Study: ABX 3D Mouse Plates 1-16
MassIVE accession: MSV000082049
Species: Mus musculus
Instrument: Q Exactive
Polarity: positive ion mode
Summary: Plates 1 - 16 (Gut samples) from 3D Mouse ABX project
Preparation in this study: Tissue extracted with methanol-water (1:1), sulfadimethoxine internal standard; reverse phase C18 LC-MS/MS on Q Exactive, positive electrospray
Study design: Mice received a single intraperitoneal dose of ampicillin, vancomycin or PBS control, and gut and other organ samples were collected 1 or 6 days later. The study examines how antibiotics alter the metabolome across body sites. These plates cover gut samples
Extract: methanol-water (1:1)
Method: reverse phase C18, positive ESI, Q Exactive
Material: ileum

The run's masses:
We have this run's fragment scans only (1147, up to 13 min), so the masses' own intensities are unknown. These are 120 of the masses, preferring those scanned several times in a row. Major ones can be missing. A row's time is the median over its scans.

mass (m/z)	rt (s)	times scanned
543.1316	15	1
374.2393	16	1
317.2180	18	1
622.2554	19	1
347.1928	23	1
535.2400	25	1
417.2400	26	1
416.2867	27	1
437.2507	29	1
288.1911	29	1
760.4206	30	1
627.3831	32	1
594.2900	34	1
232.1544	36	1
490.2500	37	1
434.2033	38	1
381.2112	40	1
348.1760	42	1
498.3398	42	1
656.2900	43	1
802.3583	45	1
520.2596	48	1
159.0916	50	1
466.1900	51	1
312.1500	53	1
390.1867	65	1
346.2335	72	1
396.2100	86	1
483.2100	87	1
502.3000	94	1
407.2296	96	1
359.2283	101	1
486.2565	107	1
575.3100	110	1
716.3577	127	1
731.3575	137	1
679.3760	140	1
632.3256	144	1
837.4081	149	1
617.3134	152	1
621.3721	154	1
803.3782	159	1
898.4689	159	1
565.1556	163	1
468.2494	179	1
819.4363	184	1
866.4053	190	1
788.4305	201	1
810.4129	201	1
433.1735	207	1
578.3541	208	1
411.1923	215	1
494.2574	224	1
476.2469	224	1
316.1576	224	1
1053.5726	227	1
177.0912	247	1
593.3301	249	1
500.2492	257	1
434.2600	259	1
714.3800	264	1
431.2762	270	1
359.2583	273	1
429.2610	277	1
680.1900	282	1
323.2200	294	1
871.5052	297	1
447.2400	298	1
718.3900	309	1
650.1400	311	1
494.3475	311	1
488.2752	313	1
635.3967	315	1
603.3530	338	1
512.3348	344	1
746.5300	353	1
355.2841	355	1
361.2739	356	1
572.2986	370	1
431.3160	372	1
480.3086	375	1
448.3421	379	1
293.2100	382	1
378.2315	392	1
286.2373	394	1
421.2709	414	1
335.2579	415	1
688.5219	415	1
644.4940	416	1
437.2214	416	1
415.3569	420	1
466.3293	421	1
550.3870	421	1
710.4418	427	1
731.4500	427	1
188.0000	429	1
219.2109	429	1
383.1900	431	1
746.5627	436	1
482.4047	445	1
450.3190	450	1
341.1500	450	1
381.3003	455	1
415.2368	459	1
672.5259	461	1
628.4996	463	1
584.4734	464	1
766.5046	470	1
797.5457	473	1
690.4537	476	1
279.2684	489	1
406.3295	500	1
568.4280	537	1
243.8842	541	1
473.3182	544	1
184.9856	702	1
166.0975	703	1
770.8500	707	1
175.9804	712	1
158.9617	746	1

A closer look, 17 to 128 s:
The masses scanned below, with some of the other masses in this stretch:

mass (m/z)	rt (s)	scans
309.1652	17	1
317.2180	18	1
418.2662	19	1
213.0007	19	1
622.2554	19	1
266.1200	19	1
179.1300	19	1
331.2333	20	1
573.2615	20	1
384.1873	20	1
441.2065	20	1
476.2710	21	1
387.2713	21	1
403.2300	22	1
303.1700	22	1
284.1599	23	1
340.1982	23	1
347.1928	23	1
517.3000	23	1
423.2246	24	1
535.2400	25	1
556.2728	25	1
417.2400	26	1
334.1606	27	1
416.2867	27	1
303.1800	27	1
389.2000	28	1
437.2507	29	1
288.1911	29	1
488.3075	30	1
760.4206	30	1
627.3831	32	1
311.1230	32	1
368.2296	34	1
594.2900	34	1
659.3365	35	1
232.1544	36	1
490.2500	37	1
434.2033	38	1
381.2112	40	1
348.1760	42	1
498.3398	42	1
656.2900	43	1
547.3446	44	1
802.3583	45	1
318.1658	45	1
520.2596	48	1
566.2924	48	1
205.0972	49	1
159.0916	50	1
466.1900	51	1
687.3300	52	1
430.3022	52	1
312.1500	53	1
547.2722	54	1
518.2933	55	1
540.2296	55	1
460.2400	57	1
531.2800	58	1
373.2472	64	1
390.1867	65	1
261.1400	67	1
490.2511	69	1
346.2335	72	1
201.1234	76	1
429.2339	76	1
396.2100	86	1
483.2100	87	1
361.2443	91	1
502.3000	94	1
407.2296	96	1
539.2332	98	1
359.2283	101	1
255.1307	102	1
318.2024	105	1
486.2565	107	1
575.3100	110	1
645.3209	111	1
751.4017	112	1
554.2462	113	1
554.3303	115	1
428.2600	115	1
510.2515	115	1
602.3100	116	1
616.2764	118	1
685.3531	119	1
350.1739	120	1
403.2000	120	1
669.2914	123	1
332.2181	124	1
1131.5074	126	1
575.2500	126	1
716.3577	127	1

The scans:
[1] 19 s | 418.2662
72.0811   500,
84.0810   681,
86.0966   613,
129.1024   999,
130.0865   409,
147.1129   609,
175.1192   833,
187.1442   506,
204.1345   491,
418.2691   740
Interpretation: Best ion formula, uncertain: C18H36N5O6+. (p = 0.59).
Annotated peaks:
  72.0811 = C4H10N+
  84.0810 = C5H10N+
  86.0966 = C5H12N+
  129.1024 = C6H13N2O+
  130.0865 = C6H12NO2+
  147.1129 = C6H15N2O2+
  175.1192 = C6H15N4O2+
  187.1442 = C9H19N2O2+
  204.1345 = C8H18N3O3+
  418.2691 = C18H36N5O6+ (precursor)

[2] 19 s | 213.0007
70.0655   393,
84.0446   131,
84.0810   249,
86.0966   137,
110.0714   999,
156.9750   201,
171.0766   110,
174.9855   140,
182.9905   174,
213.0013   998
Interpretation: Mass differences fit CH2O to 182.9905. No confident formula. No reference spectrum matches.

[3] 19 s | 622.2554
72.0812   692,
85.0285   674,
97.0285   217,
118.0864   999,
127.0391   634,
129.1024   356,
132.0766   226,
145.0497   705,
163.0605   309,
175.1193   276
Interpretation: Fragments with one fitting formula: 163.0605 C6H11O5+, 145.0497 C6H9O4+, 129.1024 C6H13N2O+, 127.0391 C6H7O3+, 118.0864 C5H12NO2+, 97.0285 C5H5O2+, 85.0285 C4H5O2+, 72.0812 C4H10N+. No confident formula. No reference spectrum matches.

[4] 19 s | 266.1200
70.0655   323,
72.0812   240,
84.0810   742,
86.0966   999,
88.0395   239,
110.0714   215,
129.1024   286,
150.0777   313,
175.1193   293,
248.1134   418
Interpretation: Fragments with one fitting formula: 150.0777 C6H8N5+, 88.0395 C3H6NO2+, 86.0966 C5H12N+, 84.0810 C5H10N+, 72.0812 C4H10N+, 70.0655 C4H8N+. No confident formula. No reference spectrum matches.

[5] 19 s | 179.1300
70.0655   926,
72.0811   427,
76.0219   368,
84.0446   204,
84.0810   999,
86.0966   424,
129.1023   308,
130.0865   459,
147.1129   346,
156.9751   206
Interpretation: Fragments with one fitting formula: 86.0966 C5H12N+, 84.0810 C5H10N+, 72.0811 C4H10N+, 70.0655 C4H8N+. No confident formula. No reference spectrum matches.

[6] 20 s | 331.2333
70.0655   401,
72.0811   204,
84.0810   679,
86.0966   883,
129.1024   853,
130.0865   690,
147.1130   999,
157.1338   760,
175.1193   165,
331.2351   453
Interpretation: Tentatively alanylisoleucyllysine, CCC(C)C(NC(=O)C(C)N)C(=O)NC(CCCCN)C(=O)O or a related isomer (C15H30N4O4, [M+H]+). (p = 0.52). Likely class: Polypeptides.
Annotated peaks:
  70.0655 = C4H8N+
  72.0811 = C4H10N+
  84.0810 = C5H10N+
  86.0966 = C5H12N+
  129.1024 = C6H13N2O+
  130.0865 = C6H12NO2+
  147.1130 = C6H15N2O2+
  157.1338 = C8H17N2O+
  175.1193 = C6H15N4O2+
  331.2351 = C15H31N4O4+ (precursor)
Candidates for C15H30N4O4 [M+H]+, with the chance of each:
  alanylisoleucyllysine, CCC(C)C(NC(=O)C(C)N)C(=O)NC(CCCCN)C(=O)O 8%
  alanylleucyllysine, CC(C)CC(NC(=O)C(C)N)C(=O)NC(CCCCN)C(=O)O 6%
  none of these 86%

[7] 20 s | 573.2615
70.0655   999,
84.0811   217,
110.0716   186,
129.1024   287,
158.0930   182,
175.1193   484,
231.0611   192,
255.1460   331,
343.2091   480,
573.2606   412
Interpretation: Fragments with one fitting formula: 158.0930 C6H12N3O2+, 129.1024 C6H13N2O+, 110.0716 C5H8N3+, 84.0811 C5H10N+, 70.0655 C4H8N+. Formula candidates: C21H41N4O14+, score 0.12. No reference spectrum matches.

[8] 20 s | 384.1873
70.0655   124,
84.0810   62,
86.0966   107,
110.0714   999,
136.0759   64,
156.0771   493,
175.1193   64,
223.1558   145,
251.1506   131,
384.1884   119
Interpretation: Tentatively CC(C)CC(NC(=O)C(Cc1cnc[nH]1)NC(=O)C(N)CC(=O)O)C(=O)O or a related isomer (C16H25N5O6, [M+H]+). (p = 0.52). Likely class: Polypeptides.
Annotated peaks:
  70.0655 = C4H8N+
  84.0810 = C5H10N+
  86.0966 = C5H12N+
  110.0714 = C5H8N3+
  136.0759 = C8H10NO+
  156.0771 = C6H10N3O2+
  175.1193 = C6H15N4O2+
  223.1558 = C11H19N4O+
  251.1506 = C12H19N4O2+
  384.1884 = C16H26N5O6+ (precursor)

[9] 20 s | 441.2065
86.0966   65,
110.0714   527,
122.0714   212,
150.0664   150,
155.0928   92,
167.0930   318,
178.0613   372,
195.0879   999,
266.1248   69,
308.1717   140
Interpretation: Fragments with one fitting formula: 167.0930 C7H11N4O+, 155.0928 C6H11N4O+, 122.0714 C6H8N3+, 110.0714 C5H8N3+, 86.0966 C5H12N+. No confident formula. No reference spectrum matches.

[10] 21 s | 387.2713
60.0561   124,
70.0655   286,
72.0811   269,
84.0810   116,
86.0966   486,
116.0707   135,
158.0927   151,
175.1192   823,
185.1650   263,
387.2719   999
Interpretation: Tentatively isoleucylvalylarginine, CCC(C)C(N)C(=O)NC(C(=O)NC(CCCN=C(N)N)C(=O)O)C(C)C or a related isomer (C17H34N6O4, [M+H]+). (p = 0.52). Likely class: Polypeptides.
Annotated peaks:
  70.0655 = C4H8N+
  72.0811 = C4H10N+
  84.0810 = C5H10N+
  86.0966 = C5H12N+
  116.0707 = C5H10NO2+
  158.0927 = C6H12N3O2+
  175.1192 = C6H15N4O2+
  185.1650 = C10H21N2O+
  387.2719 = C17H35N6O4+ (precursor)
Candidates for C17H34N6O4 [M+H]+, with the chance of each:
  isoleucylvalylarginine, CCC(C)C(N)C(=O)NC(C(=O)NC(CCCN=C(N)N)C(=O)O)C(C)C 19%
  leucylvalylarginine, CC(C)CC(N)C(=O)NC(C(=O)NC(CCCNC(=N)N)C(=O)O)C(C)C 8%
  valylleucylarginine, CC(C)CC(NC(=O)C(N)C(C)C)C(=O)NC(CCCN=C(N)N)C(=O)O 5%
  VIR, CCC(C)C(NC(=O)C(N)C(C)C)C(=O)NC(CCCN=C(N)N)C(=O)O 5%
  none of these 63%

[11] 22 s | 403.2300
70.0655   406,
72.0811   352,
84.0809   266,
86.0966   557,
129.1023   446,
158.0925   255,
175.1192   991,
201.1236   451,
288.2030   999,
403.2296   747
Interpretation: Ion C16H31N6O6+, likely [M+H]+ of C16H30N6O6; structure open. (p = 1.00). Likely class: Polypeptides.
Annotated peaks:
  70.0655 = C4H8N+
  72.0811 = C4H10N+
  84.0809 = C5H10N+
  86.0966 = C5H12N+
  129.1023 = C6H13N2O+
  158.0925 = C6H12N3O2+
  175.1192 = C6H15N4O2+
  201.1236 = C9H17N2O3+
  288.2030 = C12H26N5O3+
  403.2296 = C16H31N6O6+ (precursor)

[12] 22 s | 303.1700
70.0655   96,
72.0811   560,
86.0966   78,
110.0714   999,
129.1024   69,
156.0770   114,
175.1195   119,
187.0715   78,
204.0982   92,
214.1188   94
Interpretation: Fragments with one fitting formula: 129.1024 C6H13N2O+, 110.0714 C5H8N3+, 86.0966 C5H12N+, 72.0811 C4H10N+, 70.0655 C4H8N+. No confident formula. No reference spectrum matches.

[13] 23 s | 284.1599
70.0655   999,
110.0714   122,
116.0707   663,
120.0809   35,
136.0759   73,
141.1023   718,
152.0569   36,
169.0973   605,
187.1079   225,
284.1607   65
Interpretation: Tentatively Pro-Ala-Pro, CC(NC(=O)C1CCCN1)C(=O)N1CCCC1C(=O)O or a related isomer (C13H21N3O4, [M+H]+). (p = 0.66). Likely class: Polypeptides.
Annotated peaks:
  70.0655 = C4H8N+
  110.0714 = C5H8N3+
  116.0707 = C5H10NO2+
  136.0759 = C8H10NO+
  141.1023 = C7H13N2O+
  169.0973 = C8H13N2O2+
  187.1079 = C8H15N2O3+ (loss of C5H7NO)
  284.1607 = C13H22N3O4+ (precursor)

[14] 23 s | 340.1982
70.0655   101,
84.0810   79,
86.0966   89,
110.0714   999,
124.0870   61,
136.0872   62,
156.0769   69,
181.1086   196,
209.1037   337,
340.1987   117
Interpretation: Ion C15H26N5O4+, likely [M+H]+ of C15H25N5O4; structure open. (p = 0.97). Likely class: Polypeptides.
Annotated peaks:
  70.0655 = C4H8N+
  84.0810 = C5H10N+
  86.0966 = C5H12N+
  110.0714 = C5H8N3+
  124.0870 = C6H10N3+
  136.0872 = C7H10N3+
  156.0769 = C6H10N3O2+
  181.1086 = C8H13N4O+
  209.1037 = C9H13N4O2+
  340.1987 = C15H26N5O4+ (precursor)
Candidates for C15H25N5O4 [M+H]+, with the chance of each:
  CCC(C)C(NC(=O)C(Cc1cnc[nH]1)NC(=O)C(C)N)C(=O)O 9%
  CC(C)CC(NC(=O)C(Cc1cnc[nH]1)NC(=O)C(C)N)C(=O)O 4%
  none of these 87%

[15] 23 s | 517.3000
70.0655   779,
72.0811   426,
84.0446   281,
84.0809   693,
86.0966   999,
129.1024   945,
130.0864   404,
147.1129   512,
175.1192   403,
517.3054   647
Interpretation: Fragments with one fitting formula: 147.1129 C6H15N2O2+, 130.0864 C6H12NO2+, 129.1024 C6H13N2O+, 86.0966 C5H12N+, 84.0809 C5H10N+, 84.0446 C4H6NO+, 72.0811 C4H10N+, 70.0655 C4H8N+. No confident formula. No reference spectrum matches.

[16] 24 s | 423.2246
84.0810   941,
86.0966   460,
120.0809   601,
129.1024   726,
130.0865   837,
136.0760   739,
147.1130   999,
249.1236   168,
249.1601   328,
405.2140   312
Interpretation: [M+H]+ of C20H30N4O6; probably glutamylphenylalanyllysine, NCCCCC(NC(=O)C(Cc1ccccc1)NC(=O)C(N)CCC(=O)O)C(=O)O or a near isomer. (p = 0.71). Likely class: Polypeptides.
Annotated peaks:
  84.0810 = C5H10N+
  86.0966 = C5H12N+
  120.0809 = C8H10N+
  129.1024 = C6H13N2O+
  130.0865 = C6H12NO2+
  136.0760 = C8H10NO+
  147.1130 = C6H15N2O2+
  249.1236 = C13H17N2O3+
  249.1601 = C14H21N2O2+
  405.2140 = C20H29N4O5+ (loss of H2O)

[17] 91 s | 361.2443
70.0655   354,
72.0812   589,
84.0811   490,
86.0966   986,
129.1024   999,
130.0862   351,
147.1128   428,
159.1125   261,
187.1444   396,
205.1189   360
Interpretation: Tentatively threonylisoleucyllysine, CCC(C)C(NC(=O)C(N)C(C)O)C(=O)NC(CCCCN)C(=O)O or a related isomer (C16H32N4O5, [M+H]+). (p = 0.52). Likely class: Polypeptides.
Annotated peaks:
  70.0655 = C4H8N+
  72.0812 = C4H10N+
  84.0811 = C5H10N+
  86.0966 = C5H12N+
  129.1024 = C6H13N2O+
  130.0862 = C6H12NO2+
  147.1128 = C6H15N2O2+
  159.1125 = C7H15N2O2+
  187.1444 = C9H19N2O2+
  205.1189 = C8H17N2O4+
Candidates for C16H32N4O5 [M+H]+, with the chance of each:
  threonylisoleucyllysine, CCC(C)C(NC(=O)C(N)C(C)O)C(=O)NC(CCCCN)C(=O)O 8%
  threonylleucyllysine, CC(C)CC(NC(=O)C(N)C(C)O)C(=O)NC(CCCCN)C(=O)O 8%
  none of these 84%

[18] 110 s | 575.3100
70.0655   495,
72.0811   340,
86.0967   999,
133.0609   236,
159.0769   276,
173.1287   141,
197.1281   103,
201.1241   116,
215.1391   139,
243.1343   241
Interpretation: Fragments with one fitting formula: 173.1287 C8H17N2O2+, 159.0769 C6H11N2O3+, 86.0967 C5H12N+, 72.0811 C4H10N+, 70.0655 C4H8N+. No confident formula. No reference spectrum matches.

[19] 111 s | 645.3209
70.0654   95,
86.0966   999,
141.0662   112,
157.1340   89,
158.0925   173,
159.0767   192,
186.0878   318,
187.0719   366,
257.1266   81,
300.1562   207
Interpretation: Best ion formula, uncertain: C26H45N8O11+. (p = 0.62).
Annotated peaks:
  70.0654 = C4H8N+
  86.0966 = C5H12N+
  141.0662 = C6H9N2O2+
  157.1340 = C8H17N2O+
  158.0925 = C6H12N3O2+
  159.0767 = C6H11N2O3+
  186.0878 = C7H12N3O3+
  187.0719 = C7H11N2O4+
  257.1266 = C11H13N8+

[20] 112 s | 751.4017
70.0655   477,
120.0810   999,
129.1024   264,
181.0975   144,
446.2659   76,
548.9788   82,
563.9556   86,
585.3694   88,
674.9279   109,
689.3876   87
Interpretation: Best ion formula, uncertain: C34H55N8O11+. (p = 0.59).
Annotated peaks:
  70.0655 = C4H8N+
  120.0810 = C8H10N+
  129.1024 = C6H13N2O+
  181.0975 = C9H13N2O2+
  446.2659 = C24H36N3O5+

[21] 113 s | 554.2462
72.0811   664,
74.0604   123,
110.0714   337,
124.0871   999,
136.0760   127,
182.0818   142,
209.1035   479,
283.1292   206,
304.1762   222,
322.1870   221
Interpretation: Best ion formula, uncertain: C24H37N6O7S+. The selected precursor is its M+1 isotope peak. (p = 0.65)

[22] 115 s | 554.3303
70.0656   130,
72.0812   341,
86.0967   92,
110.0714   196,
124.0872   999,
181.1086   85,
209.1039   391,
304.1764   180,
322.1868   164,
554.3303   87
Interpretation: Ion C25H44N7O7+, likely [M+H]+ of C25H43N7O7; structure open. (p = 0.77). Likely class: Polypeptides.
Annotated peaks:
  70.0656 = C4H8N+
  72.0812 = C4H10N+
  86.0967 = C5H12N+
  110.0714 = C5H8N3+
  124.0872 = C6H10N3+
  181.1086 = C8H13N4O+
  209.1039 = C9H13N4O2+
  554.3303 = C25H44N7O7+ (precursor)

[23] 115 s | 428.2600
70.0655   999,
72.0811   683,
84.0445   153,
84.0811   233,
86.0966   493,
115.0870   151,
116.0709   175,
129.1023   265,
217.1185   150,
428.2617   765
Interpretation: Ion C18H34N7O5+, likely [M+H]+ of C18H33N7O5; structure open. (p = 0.81).
Annotated peaks:
  70.0655 = C4H8N+
  72.0811 = C4H10N+
  84.0445 = C4H6NO+
  84.0811 = C5H10N+
  86.0966 = C5H12N+
  115.0870 = C5H11N2O+
  116.0709 = C5H10NO2+
  129.1023 = C6H13N2O+
  217.1185 = C9H17N2O4+
  428.2617 = C18H34N7O5+ (precursor)
Candidates for C18H33N7O5 [M+H]+, with the chance of each:
  CC(C)C(N)C(=O)NCC(=O)NC(CCCNC(=N)N)C(=O)N1CCCC1C(=O)O (in silico) 10%
  none of these 90%

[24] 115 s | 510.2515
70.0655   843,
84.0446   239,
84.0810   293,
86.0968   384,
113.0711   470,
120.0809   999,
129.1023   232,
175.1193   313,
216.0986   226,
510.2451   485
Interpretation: Fragments with one fitting formula: 129.1023 C6H13N2O+, 120.0809 C8H10N+, 113.0711 C5H9N2O+, 86.0968 C5H12N+, 84.0810 C5H10N+, 84.0446 C4H6NO+, 70.0655 C4H8N+. No confident formula. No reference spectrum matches.

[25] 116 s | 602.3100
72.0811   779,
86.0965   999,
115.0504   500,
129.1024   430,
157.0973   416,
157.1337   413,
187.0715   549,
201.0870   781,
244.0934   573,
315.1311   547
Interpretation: Best ion formula, uncertain: C28H48N3O9S+. This spectrum alone may not be enough to confirm it. (p = 0.62).
Annotated peaks:
  72.0811 = C4H10N+
  86.0965 = C5H12N+
  115.0504 = C4H7N2O2+
  129.1024 = C6H13N2O+
  157.0973 = C7H13N2O2+
  157.1337 = C8H17N2O+
  187.0715 = C7H11N2O4+
  201.0870 = C8H13N2O4+
  244.0934 = C9H14N3O5+
  315.1311 = C14H21NO7+•

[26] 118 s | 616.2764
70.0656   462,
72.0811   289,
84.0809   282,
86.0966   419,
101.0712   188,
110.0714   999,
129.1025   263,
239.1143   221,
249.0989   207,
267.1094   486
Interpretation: Fragments with one fitting formula: 129.1025 C6H13N2O+, 110.0714 C5H8N3+, 101.0712 C4H9N2O+, 86.0966 C5H12N+, 84.0809 C5H10N+, 72.0811 C4H10N+, 70.0656 C4H8N+. Formula candidates: C33H38N5O7+, score 0.09. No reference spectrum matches.

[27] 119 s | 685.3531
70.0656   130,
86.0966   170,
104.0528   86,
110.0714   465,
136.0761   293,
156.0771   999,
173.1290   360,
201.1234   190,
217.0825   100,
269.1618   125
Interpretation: Ion C29H49N8O11+, likely [M+H]+ of C29H48N8O11; structure open. (p = 0.77).
Annotated peaks:
  70.0656 = C4H8N+
  86.0966 = C5H12N+
  110.0714 = C5H8N3+
  136.0761 = C8H10NO+
  156.0771 = C6H10N3O2+
  173.1290 = C8H17N2O2+
  201.1234 = C9H17N2O3+
  217.0825 = C8H13N2O5+
  269.1618 = C12H21N4O3+

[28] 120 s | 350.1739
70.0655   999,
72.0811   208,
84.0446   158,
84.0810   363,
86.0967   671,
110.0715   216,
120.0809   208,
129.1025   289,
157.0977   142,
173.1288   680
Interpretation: Ion C14H28N3O5S+, likely [M+H]+ of C14H27N3O5S; structure open. (p = 0.96). Likely class: Carboxylic acids and derivatives.
Annotated peaks:
  70.0655 = C4H8N+
  72.0811 = C4H10N+
  84.0446 = C4H6NO+
  84.0810 = C5H10N+
  86.0967 = C5H12N+
  110.0715 = C5H8N3+
  120.0809 = C8H10N+
  129.1025 = C6H13N2O+
  157.0977 = C7H13N2O2+
  173.1288 = C8H17N2O2+

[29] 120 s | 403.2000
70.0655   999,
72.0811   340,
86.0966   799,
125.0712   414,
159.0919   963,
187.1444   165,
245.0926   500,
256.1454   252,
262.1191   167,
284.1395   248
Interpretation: Fragments with one fitting formula: 159.0919 C10H11N2+, 125.0712 C6H9N2O+, 86.0966 C5H12N+, 72.0811 C4H10N+, 70.0655 C4H8N+. No confident formula. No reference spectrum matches.

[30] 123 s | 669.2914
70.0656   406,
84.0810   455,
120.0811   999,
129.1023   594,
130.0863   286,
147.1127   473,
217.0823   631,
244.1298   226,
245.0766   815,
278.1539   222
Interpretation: Fragments with one fitting formula: 147.1127 C6H15N2O2+, 130.0863 C6H12NO2+, 129.1023 C6H13N2O+, 120.0811 C8H10N+, 84.0810 C5H10N+, 70.0656 C4H8N+. Formula candidates: C37H41N4O8+, score 0.16. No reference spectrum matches.

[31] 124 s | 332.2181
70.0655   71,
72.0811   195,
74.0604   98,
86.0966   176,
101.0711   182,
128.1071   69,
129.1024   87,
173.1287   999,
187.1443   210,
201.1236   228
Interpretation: Ion C15H30N3O5+, likely [M+H]+ of C15H29N3O5; structure open. (p = 0.99). Likely class: Carboxylic acids and derivatives.
Annotated peaks:
  70.0655 = C4H8N+
  72.0811 = C4H10N+
  74.0604 = C3H8NO+
  86.0966 = C5H12N+
  101.0711 = C4H9N2O+
  128.1071 = C7H14NO+
  129.1024 = C6H13N2O+
  173.1287 = C8H17N2O2+
  187.1443 = C9H19N2O2+
  201.1236 = C9H17N2O3+
Candidates for C15H29N3O5 [M+H]+, with the chance of each:
  Thr-Val-Ile, CCC(C)C(NC(=O)C(NC(=O)C(N)C(C)O)C(C)C)C(=O)O 19%
  Thr-Val-Leu, CC(C)CC(NC(=O)C(NC(=O)C(N)C(C)O)C(C)C)C(=O)O 17%
  none of these 64%

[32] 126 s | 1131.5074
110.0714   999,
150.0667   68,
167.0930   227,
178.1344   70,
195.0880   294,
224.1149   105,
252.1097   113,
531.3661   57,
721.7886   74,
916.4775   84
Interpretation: Fragments with one fitting formula: 167.0930 C7H11N4O+, 110.0714 C5H8N3+. No confident formula. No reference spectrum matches.

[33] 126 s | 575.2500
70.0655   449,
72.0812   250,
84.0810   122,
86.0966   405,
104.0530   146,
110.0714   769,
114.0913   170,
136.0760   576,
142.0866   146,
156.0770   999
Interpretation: Fragments with one fitting formula: 156.0770 C6H10N3O2+, 142.0866 C7H12NO2+, 136.0760 C8H10NO+, 114.0913 C6H12NO+, 110.0714 C5H8N3+, 86.0966 C5H12N+, 84.0810 C5H10N+, 72.0812 C4H10N+, 70.0655 C4H8N+. Formula candidates: C31H35N4O7+, score 0.12. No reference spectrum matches.

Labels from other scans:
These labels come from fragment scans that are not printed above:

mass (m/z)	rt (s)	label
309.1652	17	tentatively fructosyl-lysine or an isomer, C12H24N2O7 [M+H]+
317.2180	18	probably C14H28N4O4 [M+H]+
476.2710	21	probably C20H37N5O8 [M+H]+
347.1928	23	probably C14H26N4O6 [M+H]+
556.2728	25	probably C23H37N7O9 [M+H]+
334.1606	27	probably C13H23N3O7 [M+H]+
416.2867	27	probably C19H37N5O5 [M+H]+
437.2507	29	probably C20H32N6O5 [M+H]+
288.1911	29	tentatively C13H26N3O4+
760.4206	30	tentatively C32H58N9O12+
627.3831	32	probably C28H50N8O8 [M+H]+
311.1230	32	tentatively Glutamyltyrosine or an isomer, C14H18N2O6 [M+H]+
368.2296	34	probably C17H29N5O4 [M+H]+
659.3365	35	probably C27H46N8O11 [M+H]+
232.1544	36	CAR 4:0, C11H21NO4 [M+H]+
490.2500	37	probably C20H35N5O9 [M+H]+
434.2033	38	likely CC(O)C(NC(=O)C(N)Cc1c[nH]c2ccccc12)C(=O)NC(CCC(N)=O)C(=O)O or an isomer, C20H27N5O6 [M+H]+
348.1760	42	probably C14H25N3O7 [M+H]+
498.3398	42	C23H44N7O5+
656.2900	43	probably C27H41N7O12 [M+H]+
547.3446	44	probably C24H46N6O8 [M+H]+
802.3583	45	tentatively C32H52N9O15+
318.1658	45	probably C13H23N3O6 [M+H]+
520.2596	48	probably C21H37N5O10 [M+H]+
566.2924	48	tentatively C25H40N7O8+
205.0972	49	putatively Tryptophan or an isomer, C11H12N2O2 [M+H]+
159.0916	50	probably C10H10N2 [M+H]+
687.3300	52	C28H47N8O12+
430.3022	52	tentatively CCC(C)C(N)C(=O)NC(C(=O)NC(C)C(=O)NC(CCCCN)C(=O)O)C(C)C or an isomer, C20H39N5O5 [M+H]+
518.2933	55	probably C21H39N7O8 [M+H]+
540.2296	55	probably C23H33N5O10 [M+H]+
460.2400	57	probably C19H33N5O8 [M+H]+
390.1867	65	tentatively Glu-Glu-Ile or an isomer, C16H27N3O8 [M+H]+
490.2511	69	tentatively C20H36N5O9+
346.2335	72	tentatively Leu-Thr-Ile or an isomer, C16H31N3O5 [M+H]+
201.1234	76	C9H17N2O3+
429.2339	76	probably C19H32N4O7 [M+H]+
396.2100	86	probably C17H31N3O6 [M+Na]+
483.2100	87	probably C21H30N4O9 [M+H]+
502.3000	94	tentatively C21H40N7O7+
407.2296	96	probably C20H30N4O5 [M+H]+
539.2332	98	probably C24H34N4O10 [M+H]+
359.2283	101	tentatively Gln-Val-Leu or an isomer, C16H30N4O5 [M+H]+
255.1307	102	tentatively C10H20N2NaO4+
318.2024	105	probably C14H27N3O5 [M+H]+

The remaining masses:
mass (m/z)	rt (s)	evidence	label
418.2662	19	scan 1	tentatively C18H36N5O6+
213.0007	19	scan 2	unknown
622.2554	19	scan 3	unknown
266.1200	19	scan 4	unknown
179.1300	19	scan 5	unknown
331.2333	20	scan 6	tentatively alanylisoleucyllysine or an isomer, C15H30N4O4 [M+H]+
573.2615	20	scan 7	unknown
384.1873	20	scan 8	tentatively CC(C)CC(NC(=O)C(Cc1cnc[nH]1)NC(=O)C(N)CC(=O)O)C(=O)O or an isomer, C16H25N5O6 [M+H]+
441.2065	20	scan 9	unknown
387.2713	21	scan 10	tentatively isoleucylvalylarginine or an isomer, C17H34N6O4 [M+H]+
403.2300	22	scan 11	probably C16H30N6O6 [M+H]+
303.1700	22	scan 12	unknown
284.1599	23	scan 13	tentatively Pro-Ala-Pro or an isomer, C13H21N3O4 [M+H]+
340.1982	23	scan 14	probably C15H25N5O4 [M+H]+
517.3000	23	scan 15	unknown
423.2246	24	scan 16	likely glutamylphenylalanyllysine or an isomer, C20H30N4O6 [M+H]+
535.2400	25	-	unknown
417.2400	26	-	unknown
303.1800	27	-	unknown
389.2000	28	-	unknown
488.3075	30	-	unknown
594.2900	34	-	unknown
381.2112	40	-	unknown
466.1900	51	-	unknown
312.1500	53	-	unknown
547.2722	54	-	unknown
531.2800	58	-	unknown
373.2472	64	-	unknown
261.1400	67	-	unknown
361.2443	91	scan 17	tentatively threonylisoleucyllysine or an isomer, C16H32N4O5 [M+H]+
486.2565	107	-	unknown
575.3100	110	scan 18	unknown
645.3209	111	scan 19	tentatively C26H45N8O11+
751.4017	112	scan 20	tentatively C34H55N8O11+
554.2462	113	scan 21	perhaps an isotope peak of C24H37N6O7S+
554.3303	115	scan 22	probably C25H43N7O7 [M+H]+
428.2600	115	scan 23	probably C18H33N7O5 [M+H]+
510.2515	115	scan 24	unknown
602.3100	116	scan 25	tentatively C28H48N3O9S+
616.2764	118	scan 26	unknown
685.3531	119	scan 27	probably C29H48N8O11 [M+H]+
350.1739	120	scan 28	probably C14H27N3O5S [M+H]+
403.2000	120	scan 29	unknown
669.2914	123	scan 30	unknown
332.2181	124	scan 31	probably C15H29N3O5 [M+H]+
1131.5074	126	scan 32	unknown
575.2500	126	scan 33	unknown
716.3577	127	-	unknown